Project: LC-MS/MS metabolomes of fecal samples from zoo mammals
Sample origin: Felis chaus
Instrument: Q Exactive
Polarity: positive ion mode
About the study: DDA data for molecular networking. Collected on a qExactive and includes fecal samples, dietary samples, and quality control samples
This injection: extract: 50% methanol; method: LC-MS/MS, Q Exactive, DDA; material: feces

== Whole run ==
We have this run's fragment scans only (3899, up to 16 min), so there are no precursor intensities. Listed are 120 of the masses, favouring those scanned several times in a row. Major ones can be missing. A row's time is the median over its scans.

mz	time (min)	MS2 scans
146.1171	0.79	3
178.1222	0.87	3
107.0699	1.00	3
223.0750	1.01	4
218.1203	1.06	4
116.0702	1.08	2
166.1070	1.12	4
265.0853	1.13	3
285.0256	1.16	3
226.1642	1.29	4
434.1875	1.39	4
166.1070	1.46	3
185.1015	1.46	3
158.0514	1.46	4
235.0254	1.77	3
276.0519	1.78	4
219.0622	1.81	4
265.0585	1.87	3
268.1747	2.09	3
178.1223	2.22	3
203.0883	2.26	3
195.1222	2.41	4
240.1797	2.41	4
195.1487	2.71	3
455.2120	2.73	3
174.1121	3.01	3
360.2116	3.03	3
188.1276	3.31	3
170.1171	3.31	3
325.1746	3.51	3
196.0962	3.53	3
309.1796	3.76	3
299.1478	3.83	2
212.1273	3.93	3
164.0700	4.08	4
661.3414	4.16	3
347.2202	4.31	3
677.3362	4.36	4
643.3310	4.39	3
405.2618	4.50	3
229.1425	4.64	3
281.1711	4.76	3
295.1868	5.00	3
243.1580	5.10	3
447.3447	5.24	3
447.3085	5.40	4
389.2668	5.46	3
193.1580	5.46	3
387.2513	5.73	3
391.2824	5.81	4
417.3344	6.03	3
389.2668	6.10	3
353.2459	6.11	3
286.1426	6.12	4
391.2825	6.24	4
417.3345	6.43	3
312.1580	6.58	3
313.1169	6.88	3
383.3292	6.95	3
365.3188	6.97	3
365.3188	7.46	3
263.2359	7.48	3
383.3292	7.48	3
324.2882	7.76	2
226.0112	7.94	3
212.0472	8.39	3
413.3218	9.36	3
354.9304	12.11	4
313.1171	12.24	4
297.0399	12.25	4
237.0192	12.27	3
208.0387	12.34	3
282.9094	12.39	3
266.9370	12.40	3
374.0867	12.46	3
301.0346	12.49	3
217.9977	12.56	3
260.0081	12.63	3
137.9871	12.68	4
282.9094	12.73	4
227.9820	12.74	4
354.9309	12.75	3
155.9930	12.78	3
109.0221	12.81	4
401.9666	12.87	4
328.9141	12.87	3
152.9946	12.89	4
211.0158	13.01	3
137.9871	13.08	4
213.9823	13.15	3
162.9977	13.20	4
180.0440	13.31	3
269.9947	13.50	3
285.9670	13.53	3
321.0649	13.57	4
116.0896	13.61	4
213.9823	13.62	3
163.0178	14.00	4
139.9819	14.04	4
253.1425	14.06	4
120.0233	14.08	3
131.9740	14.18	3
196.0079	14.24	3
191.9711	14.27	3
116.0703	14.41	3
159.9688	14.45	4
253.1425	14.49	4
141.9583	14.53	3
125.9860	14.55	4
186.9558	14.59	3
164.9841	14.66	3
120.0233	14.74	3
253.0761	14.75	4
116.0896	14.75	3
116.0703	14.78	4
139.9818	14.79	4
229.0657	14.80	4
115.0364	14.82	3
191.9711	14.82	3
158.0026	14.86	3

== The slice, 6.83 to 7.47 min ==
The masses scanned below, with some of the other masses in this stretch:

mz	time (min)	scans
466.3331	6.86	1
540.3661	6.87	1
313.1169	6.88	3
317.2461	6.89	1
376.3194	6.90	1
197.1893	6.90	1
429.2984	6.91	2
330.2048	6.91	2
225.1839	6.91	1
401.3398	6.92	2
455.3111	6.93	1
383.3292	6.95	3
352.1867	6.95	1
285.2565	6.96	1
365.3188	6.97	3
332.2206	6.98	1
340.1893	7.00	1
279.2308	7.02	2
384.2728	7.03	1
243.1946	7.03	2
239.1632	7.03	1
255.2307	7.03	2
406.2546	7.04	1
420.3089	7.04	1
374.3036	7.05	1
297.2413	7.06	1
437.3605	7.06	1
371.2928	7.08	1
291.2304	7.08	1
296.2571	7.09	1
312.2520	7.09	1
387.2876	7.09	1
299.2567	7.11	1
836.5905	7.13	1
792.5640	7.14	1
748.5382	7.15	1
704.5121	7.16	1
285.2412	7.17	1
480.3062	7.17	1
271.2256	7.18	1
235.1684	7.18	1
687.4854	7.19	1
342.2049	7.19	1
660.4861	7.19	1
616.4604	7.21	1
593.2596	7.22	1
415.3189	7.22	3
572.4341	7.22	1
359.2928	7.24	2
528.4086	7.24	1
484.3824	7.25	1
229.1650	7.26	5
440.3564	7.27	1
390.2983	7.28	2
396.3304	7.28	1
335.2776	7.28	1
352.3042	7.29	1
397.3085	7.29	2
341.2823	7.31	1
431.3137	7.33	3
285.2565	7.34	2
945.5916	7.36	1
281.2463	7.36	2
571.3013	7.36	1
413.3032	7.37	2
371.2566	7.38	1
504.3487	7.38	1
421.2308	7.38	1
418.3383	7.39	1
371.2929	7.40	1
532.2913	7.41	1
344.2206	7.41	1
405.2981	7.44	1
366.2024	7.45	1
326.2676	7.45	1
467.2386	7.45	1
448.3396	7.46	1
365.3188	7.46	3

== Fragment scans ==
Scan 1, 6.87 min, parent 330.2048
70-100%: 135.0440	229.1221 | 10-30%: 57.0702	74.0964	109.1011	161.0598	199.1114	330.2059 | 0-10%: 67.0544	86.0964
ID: Tentatively Retrofractamide C, CC(C)CNC(=O)C=CCCCCC=Cc1ccc2c(c1)OCO2 or a related isomer (C20H27NO3, [M+H]+). Class: Benzodioxoles.
Possible structures for C20H27NO3 [M+H]+ (probability):
28% Retrofractamide C, CC(C)CNC(=O)C=CCCCCC=Cc1ccc2c(c1)OCO2
6% CCC(C)NC(=O)C=CCCCCC=Cc1ccc2c(c1)OCO2 (in silico)
66% something else
Peak assignments:
57.0702: C4H9+
67.0544: C5H7+
74.0964: C4H12N+
86.0964: C5H12N+
109.1011: C8H13+
135.0440: C8H7O2+
161.0598: C10H9O2+
199.1114: C14H15O+
229.1221: C15H17O2+
330.2059: precursor

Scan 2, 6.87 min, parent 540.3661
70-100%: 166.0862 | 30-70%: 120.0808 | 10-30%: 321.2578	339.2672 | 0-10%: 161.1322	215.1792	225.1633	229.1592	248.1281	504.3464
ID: Phenylalanine conjugated chenodeoxycholic acid, CC(CCC(=O)NC(Cc1ccccc1)C(=O)O)C1CCC2C3C(O)CC4CC(O)CCC4(C)C3CCC12C or a close isomer (C33H49NO5, [M+H]+). Class: Steroids and steroid derivatives.
Peak assignments:
120.0808: C8H10N+
166.0862: C9H12NO2+
215.1792: C16H23+
229.1592: C16H21O+
248.1281: C14H18NO3+
321.2578: C24H33+
339.2672: C24H35O+
504.3464: C33H46NO3+

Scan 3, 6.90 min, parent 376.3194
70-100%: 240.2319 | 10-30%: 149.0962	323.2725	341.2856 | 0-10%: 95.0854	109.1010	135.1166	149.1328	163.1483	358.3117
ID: Ion formula C24H42NO2+; adduct and structure open.
Peak assignments:
95.0854: C7H11+
109.1010: C8H13+
135.1166: C10H15+
149.0962: C10H13O+
149.1328: C11H17+
163.1483: C12H19+
240.2319: C15H30NO+
323.2725: C24H35+

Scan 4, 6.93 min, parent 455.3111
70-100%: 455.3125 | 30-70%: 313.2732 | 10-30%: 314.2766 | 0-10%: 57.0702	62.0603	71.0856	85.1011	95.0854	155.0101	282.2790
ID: Ion formula C27H44NaO4+; adduct and structure open. Class: Steroids and steroid derivatives. This ion alone may not settle the call.
Peak assignments:
57.0702: C4H9+
71.0856: C5H11+
85.1011: C6H13+
95.0854: C7H11+
313.2732: C19H37O3+
455.3125: precursor

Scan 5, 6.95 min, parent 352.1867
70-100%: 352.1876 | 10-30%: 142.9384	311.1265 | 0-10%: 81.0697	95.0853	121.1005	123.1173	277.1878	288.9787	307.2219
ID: Comes out with scan 1, and the two masses fit one molecule, C20H27NO3, as [M+H]+ there and [M+Na]+ here. So this ion is probably C20H27NNaO3+.

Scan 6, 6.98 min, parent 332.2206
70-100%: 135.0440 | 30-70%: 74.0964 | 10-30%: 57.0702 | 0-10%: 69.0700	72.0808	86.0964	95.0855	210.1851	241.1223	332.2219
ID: Ion formula C20H30NO3+; adduct and structure open. Class: Benzodioxoles.
Peak assignments:
57.0702: C4H9+
69.0700: C5H9+
72.0808: C4H10N+
74.0964: C4H12N+
86.0964: C5H12N+
135.0440: C8H7O2+
210.1851: C13H24NO+
332.2219: precursor

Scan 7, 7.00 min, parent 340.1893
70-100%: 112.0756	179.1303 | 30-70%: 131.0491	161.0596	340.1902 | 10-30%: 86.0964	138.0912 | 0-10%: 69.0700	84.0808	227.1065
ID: Ion formula C21H26NO3+; adduct and structure open. Class: Benzodioxoles.
Peak assignments:
69.0700: C5H9+
84.0808: C5H10N+
86.0964: C5H12N+
112.0756: C6H10NO+
131.0491: C9H7O+
138.0912: C8H12NO+
161.0596: C10H9O2+
179.1303: C11H17NO+•
227.1065: C15H15O2+
340.1902: precursor

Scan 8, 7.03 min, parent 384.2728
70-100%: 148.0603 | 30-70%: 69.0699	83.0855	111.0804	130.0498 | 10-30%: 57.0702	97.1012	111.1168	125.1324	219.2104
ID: Level 3: related to FA 16:3 amide of glutamic acid, with +H4 (+4.0313 Da). (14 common, 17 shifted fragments) So [M+H]+ of C21H37NO5. Treat the relationship as a lead only.
Peak assignments:
57.0702: C4H9+
69.0699: C5H9+
83.0855: C6H11+
97.1012: C7H13+
111.1168: C8H15+
125.1324: C9H17+
130.0498: C5H8NO3+
148.0603: C5H10NO4+
219.2104: C16H27+

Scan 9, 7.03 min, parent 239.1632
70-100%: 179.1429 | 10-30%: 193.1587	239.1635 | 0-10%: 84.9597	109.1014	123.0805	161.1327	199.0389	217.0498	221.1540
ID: Ion formula C14H23O3+; adduct and structure open.
Peak assignments:
179.1429: C12H19O+
193.1587: C13H21O+
221.1540: C14H21O2+
239.1635: precursor

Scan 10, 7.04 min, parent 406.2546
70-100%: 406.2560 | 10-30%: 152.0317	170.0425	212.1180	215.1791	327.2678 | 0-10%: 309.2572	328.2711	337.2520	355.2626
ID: Comes out with scan 8, and the two masses fit one molecule, C21H37NO5, as [M+H]+ there and [M+Na]+ here. So this ion is probably C21H37NNaO5+.
Peak assignments:
152.0317: C5H7NNaO3+
170.0425: C5H9NNaO4+
215.1791: C16H23+
406.2560: precursor

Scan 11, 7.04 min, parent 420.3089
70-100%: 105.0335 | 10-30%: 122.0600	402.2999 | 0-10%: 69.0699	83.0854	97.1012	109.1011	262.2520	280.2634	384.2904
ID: Ion formula C25H42NO4+; adduct and structure open. Class: Fatty Acyls.
Peak assignments:
105.0335: C7H5O+
122.0600: C7H8NO+
280.2634: C18H34NO+
402.2999: C25H40NO3+

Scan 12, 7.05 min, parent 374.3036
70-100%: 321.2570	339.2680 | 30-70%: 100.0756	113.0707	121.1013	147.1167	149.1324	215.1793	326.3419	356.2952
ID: Ion formula probably C24H40NO2+. Class: Steroids and steroid derivatives.
Possible structures (probability):
21% CC(CCC(N)=O)C1CCC2C3CC=C4CC(O)CCC4(C)C3CCC12C as [M+H]+
12% CC(CCC(=O)O)C1CCC2C3CCC4CC(N)CCC4(C)C3CC(O)C12C as [M+H-H2O]+
10% CC(CCC(N)=O)C1CCC2C3CCC4CC(O)CCC4(C)C3CC(O)C12C as [M+H-H2O]+
57% something else
Peak assignments:
100.0756: C5H10NO+
121.1013: C9H13+
147.1167: C11H15+
149.1324: C11H17+
215.1793: C16H23+
321.2570: C24H33+
339.2680: C24H35O+
356.2952: C24H38NO+

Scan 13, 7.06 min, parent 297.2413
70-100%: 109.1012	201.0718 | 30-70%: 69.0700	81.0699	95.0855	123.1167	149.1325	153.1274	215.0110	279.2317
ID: Ion formula C18H33O3+; adduct and structure open.
Peak assignments:
69.0700: C5H9+
81.0699: C6H9+
95.0855: C7H11+
109.1012: C8H13+
123.1167: C9H15+
149.1325: C11H17+
153.1274: C10H17O+
279.2317: C18H31O2+

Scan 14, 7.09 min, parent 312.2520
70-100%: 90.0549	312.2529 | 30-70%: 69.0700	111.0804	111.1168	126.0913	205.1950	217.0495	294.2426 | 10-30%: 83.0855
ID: Ion formula C18H34NO3+; adduct and structure open.
Peak assignments:
69.0700: C5H9+
83.0855: C6H11+
90.0549: C3H8NO2+
111.0804: C7H11O+
111.1168: C8H15+
126.0913: C7H12NO+
205.1950: C15H25+
294.2426: C18H32NO2+
312.2529: precursor

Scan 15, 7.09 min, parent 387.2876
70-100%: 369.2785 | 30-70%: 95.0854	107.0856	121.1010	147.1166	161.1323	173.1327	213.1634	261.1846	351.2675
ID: Ion formula C25H39O3+; adduct and structure open. Class: Steroids and steroid derivatives.
Peak assignments:
95.0854: C7H11+
107.0856: C8H11+
121.1010: C9H13+
147.1166: C11H15+
161.1323: C12H17+
173.1327: C13H17+
213.1634: C16H21+
261.1846: C17H25O2+
351.2675: C25H35O+
369.2785: C25H37O2+

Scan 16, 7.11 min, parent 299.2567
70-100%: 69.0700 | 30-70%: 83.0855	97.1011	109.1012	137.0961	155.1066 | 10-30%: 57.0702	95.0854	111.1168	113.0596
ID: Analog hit: FA 18:2 | [M+H]+ | delta +18.0106 | +H2O. (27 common, 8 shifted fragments) Ion formula C18H35O3+. Most simply water added: a hydrated form, or a less dehydrated ion of the same compound, position undetermined. The scaffold is a hypothesis.
Peak assignments:
57.0702: C4H9+
69.0700: C5H9+
83.0855: C6H11+
95.0854: C7H11+
97.1011: C7H13+
109.1012: C8H13+
111.1168: C8H15+
137.0961: C9H13O+
155.1066: C9H15O2+

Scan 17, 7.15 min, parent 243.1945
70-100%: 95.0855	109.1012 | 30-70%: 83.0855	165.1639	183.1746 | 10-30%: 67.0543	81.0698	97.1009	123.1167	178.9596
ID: Ion formula C14H27O3+; adduct and structure open.
Possible structures for C14H26O3 [M+H]+ (probability):
15% [(Z)-12-hydroxydodec-9-enyl] acetate, CC(=O)OCCCCCCCCC=CCCO
85% something else
Peak assignments:
67.0543: C5H7+
81.0698: C6H9+
83.0855: C6H11+
95.0855: C7H11+
97.1009: C7H13+
109.1012: C8H13+
123.1167: C9H15+
165.1639: C12H21+
183.1746: C12H23O+

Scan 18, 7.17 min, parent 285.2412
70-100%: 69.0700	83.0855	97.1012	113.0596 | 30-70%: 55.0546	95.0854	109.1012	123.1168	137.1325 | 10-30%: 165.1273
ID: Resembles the [M+H]+ spectrum of 16-hydroxypalmitic acid (O=C(O)CCCCCCCCCCCCCCCO, m/z 273.2424); the precursor differs by +C. (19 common, 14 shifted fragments) Formula C17H32O3, [M+H]+. The formula is firmer than the structure.
Peak assignments:
55.0546: C4H7+
69.0700: C5H9+
83.0855: C6H11+
95.0854: C7H11+
97.1012: C7H13+
109.1012: C8H13+
113.0596: C6H9O2+
123.1168: C9H15+
137.1325: C10H17+

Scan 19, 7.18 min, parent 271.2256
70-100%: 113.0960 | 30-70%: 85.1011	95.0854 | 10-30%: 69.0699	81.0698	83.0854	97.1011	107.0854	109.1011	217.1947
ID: Likely formula C16H30O3 ([M+H]+, ion C16H31O3+).
Peak assignments:
69.0699: C5H9+
81.0698: C6H9+
83.0854: C6H11+
85.1011: C6H13+
95.0854: C7H11+
97.1011: C7H13+
107.0854: C8H11+
109.1011: C8H13+
113.0960: C7H13O+
217.1947: C16H25+

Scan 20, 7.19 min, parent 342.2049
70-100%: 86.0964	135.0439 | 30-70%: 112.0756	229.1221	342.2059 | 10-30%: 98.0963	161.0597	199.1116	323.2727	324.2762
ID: Putatively Pipernonaline (C21H27NO3, [M+H]+): O=C(C=CCCCCC=Cc1ccc2c(c1)OCO2)N1CCCCC1. Compound class: Organoheterocyclic compounds / Benzodioxoles.
Peak assignments:
86.0964: C5H12N+ from *N1CCCCC1
98.0963: C6H12N+
112.0756: C6H10NO+ from *C(=O)N1CCCCC1
135.0439: C8H7O2+
161.0597: C10H9O2+ from *CC=Cc1ccc2c(c1)OCO2
199.1116: C14H15O+
229.1221: C15H17O2+ from *C=CCCCCC=Cc1ccc2c(c1)OCO2
342.2059: precursor

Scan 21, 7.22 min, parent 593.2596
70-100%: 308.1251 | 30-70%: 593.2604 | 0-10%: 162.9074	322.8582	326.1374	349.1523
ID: Best formula C34H35F3N2O4 as [M+H]+; not identified further.

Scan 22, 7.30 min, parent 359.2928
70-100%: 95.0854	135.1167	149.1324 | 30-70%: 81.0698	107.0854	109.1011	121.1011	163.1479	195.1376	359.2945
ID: Neutral formula C24H40O3 ([M+H-H2O]+); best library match Lithocholic acid, SMILES CC(CCC(=O)O)C1CCC2C3CCC4CC(O)CCC4(C)C3CCC12C. Belongs to Lipids and lipid-like molecules > Steroids and steroid derivatives.
Peak assignments:
81.0698: C6H9+
95.0854: C7H11+
107.0854: C8H11+
109.1011: C8H13+
121.1011: C9H13+
135.1167: C10H15+
149.1324: C11H17+
163.1479: C12H19+
195.1376: C12H19O2+
359.2945: precursor

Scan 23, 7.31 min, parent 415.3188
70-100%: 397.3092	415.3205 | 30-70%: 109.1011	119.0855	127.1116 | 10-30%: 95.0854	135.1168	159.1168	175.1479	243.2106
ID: Ion formula C27H43O3+; adduct and structure open. Class: Steroids and steroid derivatives.
Peak assignments:
95.0854: C7H11+
109.1011: C8H13+
119.0855: C9H11+
127.1116: C8H15O+
135.1168: C10H15+
159.1168: C12H15+
175.1479: C13H19+
243.2106: C18H27+
397.3092: C27H41O2+
415.3205: precursor

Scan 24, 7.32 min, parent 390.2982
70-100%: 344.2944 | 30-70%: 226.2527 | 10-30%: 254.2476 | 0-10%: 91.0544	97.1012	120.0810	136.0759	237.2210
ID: Likely formula C24H39NO3 ([M+H]+, ion C24H40NO3+).
Possible structures for C24H39NO3 [M+H]+ (probability):
18% CCCCCCCCCCCCCCC(NC(=O)Cc1ccccc1)C(=O)O (in silico)
82% something else
Peak assignments:
120.0810: C8H10N+
226.2527: C15H32N+
254.2476: C16H32NO+
344.2944: C23H38NO+

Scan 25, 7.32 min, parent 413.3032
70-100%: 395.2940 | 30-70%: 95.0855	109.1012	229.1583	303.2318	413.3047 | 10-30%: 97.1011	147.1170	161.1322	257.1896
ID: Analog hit: Elemonic acid | CC(C)=CCCC(C(=O)O)C1CCC2(C)C3=C(CCC12C)C1(C)CCC(=O)C(C)(C)C1CC3 | [M+H]+ | delta -42.0470 | -C3H6. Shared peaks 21, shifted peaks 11. Ion C27H41O3+, neutral C27H40O3. Treat the relationship as a lead only.
Peak assignments:
95.0855: C7H11+
109.1012: C8H13+
147.1170: C11H15+
161.1322: C12H17+
229.1583: C16H21O+
257.1896: C18H25O+
395.2940: C27H39O2+
413.3047: precursor

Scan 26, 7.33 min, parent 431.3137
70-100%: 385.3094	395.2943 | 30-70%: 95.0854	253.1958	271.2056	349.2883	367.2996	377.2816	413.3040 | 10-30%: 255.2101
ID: Ion formula C27H43O4+; adduct and structure open. Class: Steroids and steroid derivatives.
Peak assignments:
95.0854: C7H11+
253.1958: C19H25+
255.2101: C19H27+
271.2056: C19H27O+
349.2883: C26H37+
367.2996: C26H39O+
385.3094: C26H41O2+
395.2943: C27H39O2+
413.3040: C27H41O3+

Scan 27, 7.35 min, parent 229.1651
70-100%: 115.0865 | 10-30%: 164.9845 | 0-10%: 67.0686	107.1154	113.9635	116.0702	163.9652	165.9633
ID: Ion formula C10H21N4O2+; adduct and structure open.
Peak assignments:
115.0865: C5H11N2O+
116.0702: C5H10NO2+

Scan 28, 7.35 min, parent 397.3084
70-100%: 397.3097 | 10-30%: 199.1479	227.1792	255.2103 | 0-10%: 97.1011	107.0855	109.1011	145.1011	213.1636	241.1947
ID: Ion formula C27H41O2+; adduct and structure open. Class: Steroids and steroid derivatives.
Peak assignments:
97.1011: C7H13+
107.0855: C8H11+
109.1011: C8H13+
145.1011: C11H13+
199.1479: C15H19+
213.1636: C16H21+
227.1792: C17H23+
241.1947: C18H25+
255.2103: C19H27+
397.3097: precursor

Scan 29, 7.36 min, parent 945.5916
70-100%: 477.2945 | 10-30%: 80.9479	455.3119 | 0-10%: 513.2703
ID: Ion formula probably C58H78N6NaO4+. This ion alone may not settle the call.
Peak assignments:
477.2945: C25H38N6NaO2+

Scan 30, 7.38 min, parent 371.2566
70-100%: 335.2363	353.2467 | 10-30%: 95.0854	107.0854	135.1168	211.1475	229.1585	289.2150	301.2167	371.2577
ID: Ion formula C24H35O3+; adduct and structure open. Class: Steroids and steroid derivatives. May be an in-source fragment.
Peak assignments:
95.0854: C7H11+
107.0854: C8H11+
135.1168: C10H15+
211.1475: C16H19+
229.1585: C16H21O+
289.2150: C19H29O2+
301.2167: C20H29O2+
335.2363: C24H31O+
353.2467: C24H33O2+
371.2577: precursor

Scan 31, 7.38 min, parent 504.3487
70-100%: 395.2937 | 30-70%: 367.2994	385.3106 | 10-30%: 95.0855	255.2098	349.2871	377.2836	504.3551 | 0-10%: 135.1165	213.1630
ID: Formula candidates: C30H50NO3S+, score 0.75. Assuming C30H50NO3S+: fragment formulas: 395.2937 C27H39O2+, 385.3106 C26H41O2+, 377.2836 C27H37O+, 367.2994 C26H39O+, 255.2098 C19H27+, 213.1630 C16H21+, 135.1165 C10H15+, 95.0855 C7H11+.

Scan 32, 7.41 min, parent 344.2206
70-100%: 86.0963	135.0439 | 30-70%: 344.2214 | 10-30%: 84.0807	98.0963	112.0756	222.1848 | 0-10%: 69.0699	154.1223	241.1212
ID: [M+H]+, C21H29NO3, O=C(CCCCCCC=Cc1ccc2c(c1)OCO2)N1CCCCC1, Piperolein B [level 2]. Belongs to Organoheterocyclic compounds > Benzodioxoles.
Peak assignments:
69.0699: C5H9+
84.0807: C5H10N+ tetrahydropyridinium (piperidine type)
86.0963: C5H12N+ from *N1CCCCC1
98.0963: C6H12N+
112.0756: C6H10NO+ from *C(=O)N1CCCCC1
135.0439: C8H7O2+
154.1223: C9H16NO+ from *CCCC(=O)N1CCCCC1
222.1848: C14H24NO+ from *C=CCCCCCCC(=O)N1CCCCC1
241.1212: C16H17O2+
344.2214: precursor

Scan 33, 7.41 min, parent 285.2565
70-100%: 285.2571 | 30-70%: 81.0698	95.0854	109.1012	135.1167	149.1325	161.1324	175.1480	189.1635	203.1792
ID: Ion formula C21H33+; adduct and structure open. Class: Steroids and steroid derivatives.
Possible structures (probability):
25% pregnanediol, CC(O)C1CCC2C3CCC4CC(O)CCC4(C)C3CCC12C as [M+H-2H2O]+
4% 5alpha-pregnene-3beta-ol, C=CC1CCC2C3CCC4CC(O)CCC4(C)C3CCC12C as [M+H-H2O]+
71% something else
Peak assignments:
81.0698: C6H9+
95.0854: C7H11+
109.1012: C8H13+
135.1167: C10H15+
149.1325: C11H17+
161.1324: C12H17+
175.1480: C13H19+
189.1635: C14H21+
203.1792: C15H23+
285.2571: precursor

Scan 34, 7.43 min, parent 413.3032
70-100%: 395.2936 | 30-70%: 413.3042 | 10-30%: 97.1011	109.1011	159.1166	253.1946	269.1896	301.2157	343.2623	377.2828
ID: Ion formula C27H41O3+; adduct and structure open. Class: Steroids and steroid derivatives.
Peak assignments:
97.1011: C7H13+
109.1011: C8H13+
159.1166: C12H15+
253.1946: C19H25+
269.1896: C19H25O+
301.2157: C20H29O2+
343.2623: C23H35O2+
377.2828: C27H37O+
395.2936: C27H39O2+
413.3042: precursor

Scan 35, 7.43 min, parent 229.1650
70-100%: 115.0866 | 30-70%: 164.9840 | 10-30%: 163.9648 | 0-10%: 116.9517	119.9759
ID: Ion formula C10H21N4O2+; adduct and structure open.
Peak assignments:
115.0866: C5H11N2O+

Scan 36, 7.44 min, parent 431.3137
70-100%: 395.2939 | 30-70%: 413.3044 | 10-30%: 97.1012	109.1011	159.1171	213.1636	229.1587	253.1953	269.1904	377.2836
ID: Ion formula C27H43O4+; adduct and structure open. Class: Steroids and steroid derivatives.
Peak assignments:
97.1012: C7H13+
109.1011: C8H13+
159.1171: C12H15+
213.1636: C16H21+
229.1587: C16H21O+
253.1953: C19H25+
269.1904: C19H25O+
377.2836: C27H37O+
395.2939: C27H39O2+
413.3044: C27H41O3+

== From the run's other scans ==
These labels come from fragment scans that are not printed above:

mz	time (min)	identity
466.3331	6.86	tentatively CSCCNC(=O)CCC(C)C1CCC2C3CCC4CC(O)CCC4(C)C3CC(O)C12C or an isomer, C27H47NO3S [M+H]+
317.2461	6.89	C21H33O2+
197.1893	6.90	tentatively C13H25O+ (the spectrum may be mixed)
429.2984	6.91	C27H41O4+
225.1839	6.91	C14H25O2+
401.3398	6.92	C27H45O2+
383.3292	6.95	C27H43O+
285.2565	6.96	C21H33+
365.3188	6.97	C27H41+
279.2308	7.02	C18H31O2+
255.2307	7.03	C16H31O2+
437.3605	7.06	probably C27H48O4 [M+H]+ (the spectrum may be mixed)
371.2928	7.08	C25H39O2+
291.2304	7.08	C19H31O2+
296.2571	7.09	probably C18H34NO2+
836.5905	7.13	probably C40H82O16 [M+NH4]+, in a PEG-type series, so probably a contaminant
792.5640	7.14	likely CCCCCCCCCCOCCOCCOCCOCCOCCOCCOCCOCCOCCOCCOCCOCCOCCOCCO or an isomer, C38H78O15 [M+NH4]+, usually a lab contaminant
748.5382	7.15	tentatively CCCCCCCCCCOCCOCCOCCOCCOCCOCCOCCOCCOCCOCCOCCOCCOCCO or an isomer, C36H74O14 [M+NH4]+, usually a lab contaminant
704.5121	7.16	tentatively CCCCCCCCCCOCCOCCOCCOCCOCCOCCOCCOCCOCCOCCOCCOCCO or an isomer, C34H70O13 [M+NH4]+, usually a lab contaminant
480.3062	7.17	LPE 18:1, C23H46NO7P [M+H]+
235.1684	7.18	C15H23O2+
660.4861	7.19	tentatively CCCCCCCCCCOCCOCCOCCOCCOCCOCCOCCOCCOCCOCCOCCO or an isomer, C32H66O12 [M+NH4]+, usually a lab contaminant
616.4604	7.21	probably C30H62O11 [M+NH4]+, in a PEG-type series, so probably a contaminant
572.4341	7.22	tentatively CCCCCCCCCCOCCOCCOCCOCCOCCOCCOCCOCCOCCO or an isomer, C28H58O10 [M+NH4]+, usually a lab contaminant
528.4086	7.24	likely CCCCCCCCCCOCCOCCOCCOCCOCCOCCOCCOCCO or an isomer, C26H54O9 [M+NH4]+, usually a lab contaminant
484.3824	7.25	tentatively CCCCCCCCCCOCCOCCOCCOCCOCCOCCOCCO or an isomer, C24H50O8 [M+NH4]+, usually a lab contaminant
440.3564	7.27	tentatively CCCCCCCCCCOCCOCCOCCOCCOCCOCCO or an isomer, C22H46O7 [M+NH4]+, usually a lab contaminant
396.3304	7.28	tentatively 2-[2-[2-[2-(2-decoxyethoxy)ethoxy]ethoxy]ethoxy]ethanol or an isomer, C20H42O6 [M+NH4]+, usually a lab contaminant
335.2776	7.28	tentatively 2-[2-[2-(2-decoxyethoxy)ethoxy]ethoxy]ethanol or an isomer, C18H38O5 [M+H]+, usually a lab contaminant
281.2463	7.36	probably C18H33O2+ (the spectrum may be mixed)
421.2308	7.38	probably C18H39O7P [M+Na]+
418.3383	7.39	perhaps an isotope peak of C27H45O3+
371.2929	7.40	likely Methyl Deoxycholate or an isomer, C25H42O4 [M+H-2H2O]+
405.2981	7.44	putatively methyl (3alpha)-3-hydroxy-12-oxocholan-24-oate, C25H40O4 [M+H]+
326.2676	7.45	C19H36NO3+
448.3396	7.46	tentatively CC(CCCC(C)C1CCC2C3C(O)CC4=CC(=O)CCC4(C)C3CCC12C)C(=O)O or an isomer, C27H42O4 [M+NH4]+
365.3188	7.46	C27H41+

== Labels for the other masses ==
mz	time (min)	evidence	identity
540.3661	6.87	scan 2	Phenylalanine conjugated chenodeoxycholic acid or an isomer, C33H49NO5 [M+H]+
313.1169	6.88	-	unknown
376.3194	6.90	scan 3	C24H42NO2+
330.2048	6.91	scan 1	tentatively Retrofractamide C or an isomer, C20H27NO3 [M+H]+
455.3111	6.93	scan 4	probably C27H44NaO4+
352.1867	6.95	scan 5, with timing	probably [M+Na]+ of the molecule that gives 330.2048 (tentatively Retrofractamide C or an isomer)
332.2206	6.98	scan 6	C20H30NO3+
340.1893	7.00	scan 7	C21H26NO3+
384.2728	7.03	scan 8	probably C21H37NO5 [M+H]+
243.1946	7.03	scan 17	C14H27O3+
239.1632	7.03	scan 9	C14H23O3+
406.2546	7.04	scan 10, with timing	probably [M+Na]+ of the molecule that gives 384.2728 (C21H37NO5)
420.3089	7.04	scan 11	C25H42NO4+
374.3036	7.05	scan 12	tentatively C24H40NO2+
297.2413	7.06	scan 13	C18H33O3+
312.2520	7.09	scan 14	C18H34NO3+
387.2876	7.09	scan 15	C25H39O3+
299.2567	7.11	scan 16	C18H35O3+
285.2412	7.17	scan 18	probably C17H32O3 [M+H]+
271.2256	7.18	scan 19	probably C16H30O3 [M+H]+
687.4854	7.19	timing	probably [M+H]+ of the molecule that gives 704.5121 (C34H70O13), usually a lab contaminant
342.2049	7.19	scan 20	putatively Pipernonaline, C21H27NO3 [M+H]+
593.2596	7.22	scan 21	probably C34H35F3N2O4 [M+H]+
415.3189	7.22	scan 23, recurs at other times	C27H43O3+ (perhaps background, or a peak's tail)
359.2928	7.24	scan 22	putatively Lithocholic acid, C24H40O3 [M+H-H2O]+
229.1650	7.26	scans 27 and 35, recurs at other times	C10H21N4O2+ (perhaps background, or a peak's tail)
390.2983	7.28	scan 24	probably C24H39NO3 [M+H]+
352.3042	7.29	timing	probably [M+NH4]+ of the molecule that gives 335.2776 (C18H38O5), usually a lab contaminant
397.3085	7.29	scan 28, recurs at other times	C27H41O2+ (perhaps background, or a peak's tail)
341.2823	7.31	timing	probably [M+H-2H2O]+ of the molecule that gives 359.2928 (putatively Lithocholic acid)
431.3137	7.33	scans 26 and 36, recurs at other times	C27H43O4+ (perhaps background, or a peak's tail)
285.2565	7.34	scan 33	C21H33+
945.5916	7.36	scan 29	tentatively C58H78N6NaO4+
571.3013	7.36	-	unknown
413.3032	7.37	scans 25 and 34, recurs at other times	probably C27H40O3 [M+H]+ (perhaps background, or a peak's tail)
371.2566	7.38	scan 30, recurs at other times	C24H35O3+ (perhaps background, or a peak's tail)
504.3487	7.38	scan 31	unknown
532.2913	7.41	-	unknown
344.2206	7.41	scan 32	putatively Piperolein B, C21H29NO3 [M+H]+
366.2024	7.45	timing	probably [M+Na]+ of the molecule that gives 344.2206 (putatively Piperolein B)
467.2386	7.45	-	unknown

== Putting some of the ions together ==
- At 6.91 min, 2 masses probably come from one molecule, tentatively Retrofractamide C or an isomer (C20H27NO3): 330.2048 [M+H]+ and 352.1867 [M+Na]+.
- At 7.03 min, 2 masses probably come from one molecule, C21H37NO5: 384.2728 [M+H]+ and 406.2546 [M+Na]+.
- At 7.16 min, 2 masses probably come from one molecule, tentatively CCCCCCCCCCOCCOCCOCCOCCOCCOCCOCCOCCOCCOCCOCCOCCO or an isomer (C34H70O13), usually a lab contaminant: 704.5121 [M+NH4]+ and 687.4854 [M+H]+.
- At 7.24 min, 2 masses probably come from one molecule, putatively Lithocholic acid (C24H40O3): 359.2928 [M+H-H2O]+ and 341.2823 [M+H-2H2O]+.
- At 7.28 min, 2 masses probably come from one molecule, tentatively 2-[2-[2-(2-decoxyethoxy)ethoxy]ethoxy]ethanol or an isomer (C18H38O5), usually a lab contaminant: 335.2776 [M+H]+ and 352.3042 [M+NH4]+.
- At 7.41 min, 2 masses probably come from one molecule, putatively Piperolein B (C21H29NO3): 344.2206 [M+H]+ and 366.2024 [M+Na]+.